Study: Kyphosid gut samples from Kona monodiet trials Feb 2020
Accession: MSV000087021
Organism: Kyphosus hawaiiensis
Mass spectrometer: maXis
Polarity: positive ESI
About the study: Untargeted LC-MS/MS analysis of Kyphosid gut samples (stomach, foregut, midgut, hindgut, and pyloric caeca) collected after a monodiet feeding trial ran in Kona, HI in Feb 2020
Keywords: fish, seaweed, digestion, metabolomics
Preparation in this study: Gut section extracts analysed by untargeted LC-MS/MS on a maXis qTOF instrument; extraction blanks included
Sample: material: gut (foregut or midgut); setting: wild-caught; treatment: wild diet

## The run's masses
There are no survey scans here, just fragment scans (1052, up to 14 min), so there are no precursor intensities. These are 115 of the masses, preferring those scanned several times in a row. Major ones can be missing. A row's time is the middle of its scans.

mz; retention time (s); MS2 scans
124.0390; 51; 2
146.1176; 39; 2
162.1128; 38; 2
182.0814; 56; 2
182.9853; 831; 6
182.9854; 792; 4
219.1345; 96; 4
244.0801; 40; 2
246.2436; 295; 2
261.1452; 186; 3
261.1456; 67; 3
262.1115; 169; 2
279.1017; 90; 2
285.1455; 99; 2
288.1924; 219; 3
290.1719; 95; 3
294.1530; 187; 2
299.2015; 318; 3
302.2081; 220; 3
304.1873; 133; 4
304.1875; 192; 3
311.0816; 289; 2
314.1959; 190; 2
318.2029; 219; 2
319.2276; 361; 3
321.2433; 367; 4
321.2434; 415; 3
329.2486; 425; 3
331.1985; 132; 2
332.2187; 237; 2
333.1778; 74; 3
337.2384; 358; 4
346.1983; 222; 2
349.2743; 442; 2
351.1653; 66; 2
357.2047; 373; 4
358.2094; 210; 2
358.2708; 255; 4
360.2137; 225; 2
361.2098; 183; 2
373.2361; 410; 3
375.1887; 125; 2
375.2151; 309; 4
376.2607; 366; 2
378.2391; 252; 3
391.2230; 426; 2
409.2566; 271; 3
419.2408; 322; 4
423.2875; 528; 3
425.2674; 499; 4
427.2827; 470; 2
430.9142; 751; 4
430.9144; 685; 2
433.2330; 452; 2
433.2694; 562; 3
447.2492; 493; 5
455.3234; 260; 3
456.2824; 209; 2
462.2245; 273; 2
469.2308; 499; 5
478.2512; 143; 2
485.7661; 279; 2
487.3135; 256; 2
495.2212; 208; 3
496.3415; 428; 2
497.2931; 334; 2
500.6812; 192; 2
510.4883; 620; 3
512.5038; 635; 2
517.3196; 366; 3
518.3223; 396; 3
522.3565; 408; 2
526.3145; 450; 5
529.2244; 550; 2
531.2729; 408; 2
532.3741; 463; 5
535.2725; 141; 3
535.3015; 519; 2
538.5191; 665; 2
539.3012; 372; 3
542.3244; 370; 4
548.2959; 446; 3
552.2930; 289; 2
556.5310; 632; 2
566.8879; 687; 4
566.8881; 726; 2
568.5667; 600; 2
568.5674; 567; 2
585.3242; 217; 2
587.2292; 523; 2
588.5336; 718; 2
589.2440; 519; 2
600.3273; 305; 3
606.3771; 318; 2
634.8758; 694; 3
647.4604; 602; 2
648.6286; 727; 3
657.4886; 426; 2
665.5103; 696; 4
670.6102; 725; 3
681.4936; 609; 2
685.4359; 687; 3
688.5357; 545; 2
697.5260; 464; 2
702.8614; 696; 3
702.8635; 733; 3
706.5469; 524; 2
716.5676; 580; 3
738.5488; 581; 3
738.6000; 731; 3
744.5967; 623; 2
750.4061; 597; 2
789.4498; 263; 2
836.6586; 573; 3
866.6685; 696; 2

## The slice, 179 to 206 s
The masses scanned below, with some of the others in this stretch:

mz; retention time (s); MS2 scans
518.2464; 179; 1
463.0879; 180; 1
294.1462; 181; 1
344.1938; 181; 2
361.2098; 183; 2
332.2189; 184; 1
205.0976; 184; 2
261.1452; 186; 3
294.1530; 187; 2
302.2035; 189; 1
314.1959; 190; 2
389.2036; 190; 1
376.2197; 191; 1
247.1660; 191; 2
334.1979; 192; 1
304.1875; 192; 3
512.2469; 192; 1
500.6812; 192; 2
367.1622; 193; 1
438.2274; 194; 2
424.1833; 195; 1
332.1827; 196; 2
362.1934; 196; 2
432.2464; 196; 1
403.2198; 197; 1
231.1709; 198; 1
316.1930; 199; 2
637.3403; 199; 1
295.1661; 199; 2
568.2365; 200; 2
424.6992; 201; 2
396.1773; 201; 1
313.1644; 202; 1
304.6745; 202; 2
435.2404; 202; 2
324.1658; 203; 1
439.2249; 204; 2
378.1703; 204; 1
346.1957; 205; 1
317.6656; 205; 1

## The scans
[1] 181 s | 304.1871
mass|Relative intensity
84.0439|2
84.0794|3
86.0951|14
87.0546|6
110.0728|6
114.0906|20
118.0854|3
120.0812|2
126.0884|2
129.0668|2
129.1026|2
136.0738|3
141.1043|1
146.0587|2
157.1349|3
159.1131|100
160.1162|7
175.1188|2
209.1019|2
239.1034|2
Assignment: Ion C13H26N3O5+, likely [M+H]+ of C13H25N3O5; structure open. (p = 0.95).
Structure candidates for C13H25N3O5 [M+H]+, most likely first: Ser-Val-Val, CC(C)C(NC(=O)C(NC(=O)C(N)CO)C(C)C)C(=O)O, p=0.21; none of these, p=0.79
Peaks: 87.0546 C3H7N2O+; 114.0906 C6H12NO+ (C7H14N2O4 lost); 159.1131 C7H15N2O2+ (C6H11NO3 lost)

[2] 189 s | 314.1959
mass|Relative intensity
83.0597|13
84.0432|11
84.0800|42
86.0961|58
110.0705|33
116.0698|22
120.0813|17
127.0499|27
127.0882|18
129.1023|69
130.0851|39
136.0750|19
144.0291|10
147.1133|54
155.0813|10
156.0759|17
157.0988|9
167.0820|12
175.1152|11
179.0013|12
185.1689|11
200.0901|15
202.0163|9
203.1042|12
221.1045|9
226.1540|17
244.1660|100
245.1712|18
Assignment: Small ions: 129.1023 C6H13N2O+, 120.0813 C8H10N+, 116.0698 C5H10NO2+, 110.0705 C5H8N3+, 86.0961 C5H12N+, 84.0800 C5H10N+, 84.0432 C4H6NO+, 83.0597 C4H7N2+. Often a marker: 120.0813 (phenylalanine immonium), 110.0705 (histidine immonium), 86.0961 (leucine or isoleucine immonium); isomers are possible.

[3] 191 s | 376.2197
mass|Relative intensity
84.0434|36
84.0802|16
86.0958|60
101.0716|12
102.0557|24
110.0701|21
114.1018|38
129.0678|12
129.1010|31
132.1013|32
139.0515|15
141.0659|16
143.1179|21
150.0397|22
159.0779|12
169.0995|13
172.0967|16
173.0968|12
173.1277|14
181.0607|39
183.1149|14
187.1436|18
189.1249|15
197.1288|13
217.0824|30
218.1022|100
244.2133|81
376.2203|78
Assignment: Ranked ion formulas (unconfirmed): C15H30N5O6+, score 0.08. Small ions: 172.0967 C8H14NO3+, 143.1179 C7H15N2O+, 114.1018 C5H12N3+, 110.0701 C5H8N3+, 101.0716 C4H9N2O+, 86.0958 C5H12N+, 84.0802 C5H10N+, 84.0434 C4H6NO+. Often a marker: 110.0701 (histidine immonium), 86.0958 (leucine or isoleucine immonium), 84.0802 (lysine or pipecolate immonium); isomers are possible.

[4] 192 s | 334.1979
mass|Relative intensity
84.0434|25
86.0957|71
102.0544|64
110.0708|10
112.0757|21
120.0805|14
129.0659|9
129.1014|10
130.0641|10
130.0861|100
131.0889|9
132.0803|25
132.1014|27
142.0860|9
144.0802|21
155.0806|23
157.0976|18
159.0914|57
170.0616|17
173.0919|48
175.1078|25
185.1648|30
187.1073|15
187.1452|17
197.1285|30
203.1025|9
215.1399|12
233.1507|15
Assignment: Ranked ion formulas (unconfirmed): C14H28N3O6+, score 0.34. Small ions: 159.0914 C10H11N2+, 132.0803 C9H10N+, 130.0861 C6H12NO2+, 130.0641 C9H8N+, 120.0805 C8H10N+, 112.0757 C6H10NO+, 110.0708 C5H8N3+, 102.0544 C4H8NO2+, 86.0957 C5H12N+, 84.0434 C4H6NO+. Often a marker: 159.0914 (tryptophan immonium), 86.0957 (leucine or isoleucine immonium), 84.0434 (glutamate or glutamine fragment); isomers are possible.

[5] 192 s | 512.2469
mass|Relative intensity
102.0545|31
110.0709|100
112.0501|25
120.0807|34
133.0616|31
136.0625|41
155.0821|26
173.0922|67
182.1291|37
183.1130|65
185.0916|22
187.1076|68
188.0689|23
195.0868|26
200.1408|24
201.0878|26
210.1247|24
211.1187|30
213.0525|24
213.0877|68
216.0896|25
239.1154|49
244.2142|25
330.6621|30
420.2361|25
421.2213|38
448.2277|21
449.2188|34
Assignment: Losses from the precursor: CH2O2 + H2O to 448.2277. Small ions: 120.0807 C8H10N+, 102.0545 C4H8NO2+. Often a marker: 120.0807 (phenylalanine immonium); isomers are possible.

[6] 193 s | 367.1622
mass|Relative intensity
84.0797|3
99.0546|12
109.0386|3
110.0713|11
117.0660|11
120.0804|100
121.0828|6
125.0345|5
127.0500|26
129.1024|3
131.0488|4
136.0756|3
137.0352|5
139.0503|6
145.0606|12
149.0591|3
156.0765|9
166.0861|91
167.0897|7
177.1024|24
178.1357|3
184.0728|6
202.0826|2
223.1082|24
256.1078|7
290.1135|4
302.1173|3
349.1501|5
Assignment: Ion C16H23N4O6+, likely [M+H]+ of C16H22N4O6; structure open. (p = 0.99).
Structure candidates for C16H22N4O6 [M+H]+, most likely first: NC(CO)C(=O)NCC(=O)NCC(=O)NC(Cc1ccccc1)C(=O)O, p=0.27; NCC(=O)NC(CO)C(=O)NCC(=O)NC(Cc1ccccc1)C(=O)O (in silico), p=0.14; none of these, p=0.59
Peaks: 99.0546 C4H7N2O+; 110.0713 C5H8N3+; 117.0660 C4H9N2O2+; 120.0804 C8H10N+; 125.0345 C5H5N2O2+; 127.0500 C5H7N2O2+; 139.0503 C6H7N2O2+; 145.0606 C5H9N2O3+; 156.0765 C6H10N3O2+; 166.0861 C9H12NO2+; 177.1024 C10H13N2O+ (C6H10N2O5 lost); 223.1082 C11H15N2O3+ (C5H8N2O3 lost); 256.1078 C14H14N3O2+; 290.1135 C14H16N3O4+ (C2H7NO2 lost); 349.1501 C16H21N4O5+ (H2O lost)

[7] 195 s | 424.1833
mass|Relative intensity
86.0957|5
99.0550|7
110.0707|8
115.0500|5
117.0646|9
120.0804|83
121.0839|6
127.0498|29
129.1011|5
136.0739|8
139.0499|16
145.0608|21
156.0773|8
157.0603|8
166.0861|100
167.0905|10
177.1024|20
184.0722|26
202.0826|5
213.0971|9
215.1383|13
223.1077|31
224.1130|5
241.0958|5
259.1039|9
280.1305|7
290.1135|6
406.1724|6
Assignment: Tentatively NCC(=O)NCC(=O)NC(CO)C(=O)NCC(=O)NC(Cc1ccccc1)C(=O)O or a related isomer (C18H25N5O7, [M+H]+). (p = 0.50).
Structure candidates for C18H25N5O7 [M+H]+, most likely first: NCC(=O)NCC(=O)NC(CO)C(=O)NCC(=O)NC(Cc1ccccc1)C(=O)O, p=0.34; NC(Cc1ccccc1)C(=O)NCC(=O)NCC(=O)NCC(=O)NC(CO)C(=O)O, p=0.12; none of these, p=0.54
Peaks: 86.0957 C5H12N+; 99.0550 C4H7N2O+; 110.0707 C5H8N3+; 115.0500 C4H7N2O2+; 117.0646 C4H9N2O2+; 120.0804 C8H10N+; 127.0498 C5H7N2O2+; 129.1011 C6H13N2O+; 139.0499 C6H7N2O2+; 145.0608 C5H9N2O3+; 157.0603 C6H9N2O3+; 166.0861 C9H12NO2+; 177.1024 C10H13N2O+; 202.0826 C7H12N3O4+; 215.1383 C10H19N2O3+; 223.1077 C11H15N2O3+; 241.0958 C14H13N2O2+ (C4H13N3O5 lost); 259.1039 C9H15N4O5+ (C9H11NO2 lost); 290.1135 C14H16N3O4+ (C4H10N2O3 lost); 406.1724 C18H24N5O6+ (H2O lost)

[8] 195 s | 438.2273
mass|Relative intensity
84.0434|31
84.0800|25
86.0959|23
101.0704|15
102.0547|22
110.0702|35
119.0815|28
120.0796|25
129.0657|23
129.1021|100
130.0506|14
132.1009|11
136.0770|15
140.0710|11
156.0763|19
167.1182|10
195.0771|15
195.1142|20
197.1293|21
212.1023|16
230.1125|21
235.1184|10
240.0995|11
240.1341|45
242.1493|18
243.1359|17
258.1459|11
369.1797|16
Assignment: Small ions: 167.1182 C9H15N2O+, 140.0710 C7H10NO2+, 129.1021 C6H13N2O+, 120.0796 C8H10N+, 110.0702 C5H8N3+, 102.0547 C4H8NO2+, 101.0704 C4H9N2O+, 86.0959 C5H12N+, 84.0800 C5H10N+, 84.0434 C4H6NO+. Often a marker: 120.0796 (phenylalanine immonium), 110.0702 (histidine immonium), 86.0959 (leucine or isoleucine immonium); isomers are possible.

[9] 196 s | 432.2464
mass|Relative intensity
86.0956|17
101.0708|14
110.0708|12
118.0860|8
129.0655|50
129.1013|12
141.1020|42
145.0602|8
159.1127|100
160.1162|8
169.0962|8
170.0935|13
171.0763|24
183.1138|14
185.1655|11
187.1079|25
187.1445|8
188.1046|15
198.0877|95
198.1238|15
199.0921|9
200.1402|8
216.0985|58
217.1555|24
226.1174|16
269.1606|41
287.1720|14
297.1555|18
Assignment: Ion C18H34N5O7+, likely [M+H]+ of C18H33N5O7; structure open. (p = 0.95).
Structure candidates for C18H33N5O7 [M+H]+, most likely first: CC(N)C(=O)NCC(=O)NC(CO)C(=O)NC(C(=O)NC(C(=O)O)C(C)C)C(C)C (in silico), p=0.16; none of these, p=0.84
Peaks: 86.0956 C5H12N+; 101.0708 C4H9N2O+; 110.0708 C5H8N3+; 118.0860 C5H12NO2+; 129.0655 C5H9N2O2+; 129.1013 C6H13N2O+; 141.1020 C7H13N2O+; 145.0602 C5H9N2O3+; 159.1127 C7H15N2O2+; 169.0962 C8H13N2O2+; 171.0763 C7H11N2O3+; 187.1079 C8H15N2O3+; 187.1445 C9H19N2O2+; 198.1238 C9H16N3O2+; 217.1555 C13H19N3+•; 226.1174 C10H16N3O3+; 269.1606 C12H21N4O3+ (C6H13NO4 lost); 297.1555 C13H21N4O4+ (C5H13NO3 lost)

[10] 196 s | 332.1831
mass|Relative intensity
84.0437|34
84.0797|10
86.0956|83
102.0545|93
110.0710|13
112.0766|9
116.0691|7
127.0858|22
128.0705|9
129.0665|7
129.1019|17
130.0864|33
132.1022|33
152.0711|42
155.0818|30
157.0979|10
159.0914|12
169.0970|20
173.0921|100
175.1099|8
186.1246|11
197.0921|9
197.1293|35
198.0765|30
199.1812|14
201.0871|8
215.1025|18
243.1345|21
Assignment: Ion C14H26N3O6+, likely [M+H]+ of C14H25N3O6; structure open. (p = 0.93).
Peaks: 84.0437 C4H6NO+; 84.0797 C5H10N+; 86.0956 C5H12N+; 102.0545 C4H8NO2+; 110.0710 C5H8N3+; 127.0858 C6H11N2O+; 128.0705 C6H10NO2+; 129.1019 C6H13N2O+; 130.0864 C6H12NO2+; 132.1022 C6H14NO2+; 152.0711 C8H10NO2+ (C6H16N2O4 lost); 155.0818 C7H11N2O2+ (C7H15NO4 lost); 159.0914 C10H11N2+; 169.0970 C8H13N2O2+ (C6H13NO4 lost); 173.0921 C7H13N2O3+ (C7H13NO3 lost); 197.0921 C9H13N2O3+ (C5H13NO3 lost); 198.0765 C9H12NO4+ (C5H14N2O2 lost); 201.0871 C8H13N2O4+ (C6H13NO2 lost); 215.1025 C9H15N2O4+ (C5H11NO2 lost); 243.1345 C11H19N2O4+ (C3H7NO2 lost)

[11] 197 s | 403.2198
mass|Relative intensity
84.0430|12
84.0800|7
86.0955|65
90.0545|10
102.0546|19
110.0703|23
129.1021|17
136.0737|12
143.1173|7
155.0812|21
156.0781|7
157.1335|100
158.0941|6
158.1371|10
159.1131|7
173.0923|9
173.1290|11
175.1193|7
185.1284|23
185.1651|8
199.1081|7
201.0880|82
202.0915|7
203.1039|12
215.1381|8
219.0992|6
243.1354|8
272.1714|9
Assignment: Ion C17H31N4O7+, likely [M+H]+ of C17H30N4O7; structure open. (p = 0.97).
Structure candidates for C17H30N4O7 [M+H]+, most likely first: CC(C)CC(NC(=O)C(C)N)C(=O)NC(CCC(=O)O)C(=O)NC(C)C(=O)O (in silico), p=0.06; CC(C)CC(NC(=O)C(C)N)C(=O)NC(C)C(=O)NC(CCC(=O)O)C(=O)O, p=0.04; CCC(C)C(NC(=O)C(C)N)C(=O)NC(CCC(=O)O)C(=O)NC(C)C(=O)O (in silico), p=0.04; none of these, p=0.86
Peaks: 84.0800 C5H10N+; 86.0955 C5H12N+; 90.0545 C3H8NO2+; 102.0546 C4H8NO2+; 110.0703 C5H8N3+; 129.1021 C6H13N2O+; 136.0737 C6H8N4+•; 143.1173 C7H15N2O+; 155.0812 C7H11N2O2+; 157.1335 C8H17N2O+; 159.1131 C7H15N2O2+; 173.0923 C7H13N2O3+; 173.1290 C8H17N2O2+; 175.1193 C6H15N4O2+; 185.1284 C9H17N2O2+; 185.1651 C10H21N2O+; 199.1081 C9H15N2O3+; 201.0880 C11H11N3O+•; 203.1039 C11H13N3O+•; 215.1381 C10H19N2O3+ (C7H12N2O4 lost)

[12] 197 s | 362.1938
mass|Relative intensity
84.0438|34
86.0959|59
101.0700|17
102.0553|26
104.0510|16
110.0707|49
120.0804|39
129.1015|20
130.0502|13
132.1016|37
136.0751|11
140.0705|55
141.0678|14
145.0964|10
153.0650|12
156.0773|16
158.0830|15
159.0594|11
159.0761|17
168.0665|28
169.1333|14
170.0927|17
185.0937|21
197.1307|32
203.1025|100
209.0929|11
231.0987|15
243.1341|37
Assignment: Ion C15H28N3O7+, likely [M+H]+ of C15H27N3O7; structure open. (p = 0.91).
Structure candidates for C15H27N3O7 [M+H]+, most likely first: Thr-Glu-Leu, CC(C)CC(NC(=O)C(CCC(=O)O)NC(=O)C(N)C(C)O)C(=O)O, p=0.16; Thr-Glu-Ile, CCC(C)C(NC(=O)C(CCC(=O)O)NC(=O)C(N)C(C)O)C(=O)O, p=0.14; none of these, p=0.70
Peaks: 84.0438 C4H6NO+; 86.0959 C5H12N+; 101.0700 C4H9N2O+; 102.0553 C4H8NO2+; 110.0707 C5H8N3+; 120.0804 C8H10N+; 129.1015 C6H13N2O+; 130.0502 C5H8NO3+; 132.1016 C6H14NO2+; 136.0751 C8H10NO+; 140.0705 C7H10NO2+; 145.0964 C6H13N2O2+; 153.0650 C7H9N2O2+; 158.0830 C10H10N2+•; 159.0761 C6H11N2O3+; 169.1333 C9H17N2O+ (C6H11NO6 lost); 170.0927 C7H12N3O2+ (C8H16O5 lost); 185.0937 C11H11N3+•; 203.1025 C8H15N2O4+ (C7H13NO3 lost); 231.0987 C12H13N3O2+•; 243.1341 C11H19N2O4+ (C4H9NO3 lost)

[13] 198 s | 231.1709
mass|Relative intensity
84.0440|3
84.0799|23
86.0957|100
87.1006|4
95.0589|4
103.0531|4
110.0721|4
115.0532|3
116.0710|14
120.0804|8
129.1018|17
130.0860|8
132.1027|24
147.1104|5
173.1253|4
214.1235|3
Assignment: Ion C11H23N2O3+, likely [M+H]+ of C11H22N2O3; structure open. (p = 0.94).
Peaks: 84.0799 C5H10N+ (C6H13NO3 lost); 86.0957 C5H12N+ (C6H11NO3 lost); 116.0710 C5H10NO2+ (C6H13NO lost); 120.0804 C8H10N+; 129.1018 C6H13N2O+ (C5H10O2 lost); 130.0860 C6H12NO2+ (C5H11NO lost)

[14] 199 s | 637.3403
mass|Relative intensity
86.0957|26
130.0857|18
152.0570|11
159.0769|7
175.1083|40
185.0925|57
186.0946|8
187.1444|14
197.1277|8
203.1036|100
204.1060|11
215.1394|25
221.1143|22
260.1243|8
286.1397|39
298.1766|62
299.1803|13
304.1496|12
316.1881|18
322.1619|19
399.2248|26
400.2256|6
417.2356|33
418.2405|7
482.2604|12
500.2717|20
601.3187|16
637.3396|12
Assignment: Ion C26H49N6O12+, likely [M+H]+ of C26H48N6O12; structure open. (p = 0.92).
Structure candidates for C26H48N6O12 [M+H]+, most likely first: CC(C)CC(N)C(=O)NC(C(=O)NC(C(=O)NC(C(=O)NC(C(=O)NC(C(=O)O)C(C)O)C(C)O)C(C)O)C(C)O)C(C)O (in silico), p=0.17; CCC(C)C(NC(=O)C(NC(=O)C(NC(=O)C(NC(=O)C(NC(=O)C(N)C(C)O)C(C)O)C(C)O)C(C)O)C(C)O)C(=O)O (in silico), p=0.03; none of these, p=0.80
Peaks: 86.0957 C5H12N+; 130.0857 C6H12NO2+; 152.0570 C5H6N5O+; 159.0769 C6H11N2O3+; 185.0925 C8H13N2O3+; 187.1444 C9H19N2O2+; 197.1277 C10H17N2O2+; 203.1036 C9H11N6+; 215.1394 C10H19N2O3+; 221.1143 C9H13N6O+; 260.1243 C10H18N3O5+; 286.1397 C12H20N3O5+; 304.1496 C12H22N3O6+; 601.3187 C26H45N6O10+ (2 H2O lost); 637.3396 C26H49N6O12+ (precursor)

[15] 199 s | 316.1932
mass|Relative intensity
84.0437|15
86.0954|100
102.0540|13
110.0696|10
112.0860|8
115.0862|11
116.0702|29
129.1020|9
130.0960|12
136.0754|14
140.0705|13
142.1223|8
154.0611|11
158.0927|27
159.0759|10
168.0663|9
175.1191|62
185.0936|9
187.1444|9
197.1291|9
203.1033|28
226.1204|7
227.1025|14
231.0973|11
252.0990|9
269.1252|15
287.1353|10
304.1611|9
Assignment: Ranked ion formulas (unconfirmed): C19H26NO3+, score 0.24. Small ions: 140.0705 C7H10NO2+, 116.0702 C5H10NO2+, 115.0862 C5H11N2O+, 112.0860 C5H10N3+, 102.0540 C4H8NO2+, 86.0954 C5H12N+, 84.0437 C4H6NO+. Often a marker: 86.0954 (leucine or isoleucine immonium); isomers are possible.

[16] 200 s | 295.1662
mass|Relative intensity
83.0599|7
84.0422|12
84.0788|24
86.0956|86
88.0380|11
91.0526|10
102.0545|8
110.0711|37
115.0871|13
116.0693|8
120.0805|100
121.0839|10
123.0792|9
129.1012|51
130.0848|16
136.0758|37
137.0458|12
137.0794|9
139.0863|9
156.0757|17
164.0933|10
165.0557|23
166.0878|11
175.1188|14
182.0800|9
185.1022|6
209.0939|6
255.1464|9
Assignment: [M+H]+ of C15H22N2O4; probably H-Leu-Tyr-OH, CC(C)CC(N)C(=O)NC(Cc1ccc(O)cc1)C(=O)O or a near isomer. (p = 0.77).
Structure candidates for C15H22N2O4 [M+H]+, most likely first: H-Leu-Tyr-OH, CC(C)CC(N)C(=O)NC(Cc1ccc(O)cc1)C(=O)O, p=0.12; 2-(6-aminohexanoylamino)-3-(4-hydroxyphenyl)propanoic acid, NCCCCCC(=O)NC(Cc1ccc(O)cc1)C(=O)O, p=0.05; none of these, p=0.83
Peaks: 83.0599 C4H7N2+; 86.0956 C5H12N+; 102.0545 C4H8NO2+ (C11H15NO2 lost); 115.0871 C5H11N2O+ (C10H12O3 lost); 116.0693 C5H10NO2+ (C10H13NO2 lost); 120.0805 C8H10N+ (C7H13NO4 lost); 123.0792 C8H11O+ (C7H12N2O3 lost); 129.1012 C6H13N2O+ (C9H10O3 lost); 136.0758 C8H10NO+ (C7H13NO3 lost); 137.0458 C7H7NO2+•; 139.0863 C7H11N2O+ (C8H12O3 lost); 164.0933 C9H12N2O+•; 182.0800 C9H12NO3+ (C6H11NO lost)

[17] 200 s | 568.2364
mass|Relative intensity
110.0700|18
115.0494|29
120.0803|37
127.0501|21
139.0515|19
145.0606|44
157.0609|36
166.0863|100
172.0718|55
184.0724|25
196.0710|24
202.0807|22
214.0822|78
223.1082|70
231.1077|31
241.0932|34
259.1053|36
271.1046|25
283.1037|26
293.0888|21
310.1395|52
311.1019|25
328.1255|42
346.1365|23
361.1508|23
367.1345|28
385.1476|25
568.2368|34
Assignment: Small ions: 120.0803 C8H10N+, 115.0494 C4H7N2O2+. Often a marker: 120.0803 (phenylalanine immonium); isomers are possible.

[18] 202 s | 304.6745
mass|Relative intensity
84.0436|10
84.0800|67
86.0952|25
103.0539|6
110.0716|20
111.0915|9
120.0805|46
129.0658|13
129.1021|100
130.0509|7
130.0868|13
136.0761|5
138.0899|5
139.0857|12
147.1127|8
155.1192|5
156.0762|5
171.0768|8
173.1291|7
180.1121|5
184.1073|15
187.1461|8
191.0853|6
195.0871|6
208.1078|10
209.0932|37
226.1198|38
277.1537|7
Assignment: Small ions: 103.0539 C8H7+, 86.0952 C5H12N+, 84.0800 C5H10N+, 84.0436 C4H6NO+. Often a marker: 86.0952 (leucine or isoleucine immonium), 84.0800 (lysine or pipecolate immonium); isomers are possible.

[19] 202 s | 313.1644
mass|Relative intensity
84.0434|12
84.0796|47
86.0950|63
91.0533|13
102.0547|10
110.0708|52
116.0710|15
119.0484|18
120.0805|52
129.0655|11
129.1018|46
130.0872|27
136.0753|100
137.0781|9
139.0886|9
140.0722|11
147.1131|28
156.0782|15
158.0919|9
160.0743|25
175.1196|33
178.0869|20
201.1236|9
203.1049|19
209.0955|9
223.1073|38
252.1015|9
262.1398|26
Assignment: Small ions: 129.0655 C5H9N2O2+, 120.0805 C8H10N+, 116.0710 C5H10NO2+, 110.0708 C5H8N3+, 102.0547 C4H8NO2+, 91.0533 C7H7+, 84.0796 C5H10N+, 84.0434 C4H6NO+. Often a marker: 120.0805 (phenylalanine immonium), 110.0708 (histidine immonium), 84.0796 (lysine or pipecolate immonium); isomers are possible.

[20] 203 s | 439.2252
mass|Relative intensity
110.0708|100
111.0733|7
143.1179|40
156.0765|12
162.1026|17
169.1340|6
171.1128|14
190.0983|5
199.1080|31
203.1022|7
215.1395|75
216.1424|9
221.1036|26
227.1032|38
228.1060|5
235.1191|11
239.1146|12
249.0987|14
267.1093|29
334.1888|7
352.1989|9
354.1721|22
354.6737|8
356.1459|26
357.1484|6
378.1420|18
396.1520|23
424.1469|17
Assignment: Small ions: 169.1340 C9H17N2O+, 143.1179 C7H15N2O+, 110.0708 C5H8N3+. Often a marker: 110.0708 (histidine immonium); isomers are possible.

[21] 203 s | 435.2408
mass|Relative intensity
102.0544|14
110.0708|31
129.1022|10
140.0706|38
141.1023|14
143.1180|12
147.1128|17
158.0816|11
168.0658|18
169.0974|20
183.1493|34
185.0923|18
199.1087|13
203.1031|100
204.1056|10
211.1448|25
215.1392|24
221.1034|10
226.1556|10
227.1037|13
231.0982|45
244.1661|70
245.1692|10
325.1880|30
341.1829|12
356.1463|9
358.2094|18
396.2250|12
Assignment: Reads as magnesium adduct ion (MgC15H38N3O8Na+). (p = 0.59)

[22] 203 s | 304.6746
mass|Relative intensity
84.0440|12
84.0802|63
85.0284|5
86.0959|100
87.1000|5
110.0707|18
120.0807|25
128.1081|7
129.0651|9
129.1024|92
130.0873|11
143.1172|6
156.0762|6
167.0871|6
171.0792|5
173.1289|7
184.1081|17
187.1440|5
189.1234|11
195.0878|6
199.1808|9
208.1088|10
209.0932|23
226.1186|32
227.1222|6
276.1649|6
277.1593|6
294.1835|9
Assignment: Small ions: 86.0959 C5H12N+, 84.0802 C5H10N+, 84.0440 C4H6NO+. Often a marker: 86.0959 (leucine or isoleucine immonium), 84.0802 (lysine or pipecolate immonium); isomers are possible.

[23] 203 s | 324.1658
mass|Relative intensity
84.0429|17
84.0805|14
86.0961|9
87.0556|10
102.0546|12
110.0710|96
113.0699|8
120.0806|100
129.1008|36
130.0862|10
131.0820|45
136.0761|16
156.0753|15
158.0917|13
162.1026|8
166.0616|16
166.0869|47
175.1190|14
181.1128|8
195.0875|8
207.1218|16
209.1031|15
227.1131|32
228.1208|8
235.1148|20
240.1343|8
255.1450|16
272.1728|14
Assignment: Small ions: 158.0917 C6H12N3O2+, 130.0862 C6H12NO2+, 120.0806 C8H10N+, 113.0699 C5H9N2O+, 102.0546 C4H8NO2+, 87.0556 C3H7N2O+, 86.0961 C5H12N+, 84.0805 C5H10N+. Often a marker: 120.0806 (phenylalanine immonium); isomers are possible.

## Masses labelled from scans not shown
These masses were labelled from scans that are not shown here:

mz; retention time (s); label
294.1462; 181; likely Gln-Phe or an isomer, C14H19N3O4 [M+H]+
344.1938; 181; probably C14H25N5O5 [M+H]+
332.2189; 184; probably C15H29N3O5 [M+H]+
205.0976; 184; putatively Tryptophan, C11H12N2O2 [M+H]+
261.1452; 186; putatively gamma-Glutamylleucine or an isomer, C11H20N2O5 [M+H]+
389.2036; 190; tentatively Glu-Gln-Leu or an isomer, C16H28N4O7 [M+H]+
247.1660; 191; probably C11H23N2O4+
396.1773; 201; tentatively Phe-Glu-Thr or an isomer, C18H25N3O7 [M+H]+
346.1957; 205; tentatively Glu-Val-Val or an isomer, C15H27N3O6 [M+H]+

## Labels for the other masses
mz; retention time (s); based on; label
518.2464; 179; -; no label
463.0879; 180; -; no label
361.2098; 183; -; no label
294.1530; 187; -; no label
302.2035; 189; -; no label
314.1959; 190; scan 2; no label
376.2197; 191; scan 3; no label
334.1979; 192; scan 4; no label
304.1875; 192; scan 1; probably C13H25N3O5 [M+H]+
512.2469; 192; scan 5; no label
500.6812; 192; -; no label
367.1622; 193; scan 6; probably C16H22N4O6 [M+H]+
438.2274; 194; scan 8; no label
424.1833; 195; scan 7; tentatively NCC(=O)NCC(=O)NC(CO)C(=O)NCC(=O)NC(Cc1ccccc1)C(=O)O or an isomer, C18H25N5O7 [M+H]+
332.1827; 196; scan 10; probably C14H25N3O6 [M+H]+
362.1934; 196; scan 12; probably C15H27N3O7 [M+H]+
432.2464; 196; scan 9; probably C18H33N5O7 [M+H]+
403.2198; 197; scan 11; probably C17H30N4O7 [M+H]+
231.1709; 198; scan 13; probably C11H22N2O3 [M+H]+
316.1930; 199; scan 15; no label
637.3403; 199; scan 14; probably C26H48N6O12 [M+H]+
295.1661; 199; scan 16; likely H-Leu-Tyr-OH or an isomer, C15H22N2O4 [M+H]+
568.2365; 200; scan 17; no label
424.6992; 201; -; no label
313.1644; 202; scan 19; no label
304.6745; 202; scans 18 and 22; no label
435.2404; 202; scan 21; probably a magnesium adduct ion
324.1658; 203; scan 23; no label
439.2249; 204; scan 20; no label
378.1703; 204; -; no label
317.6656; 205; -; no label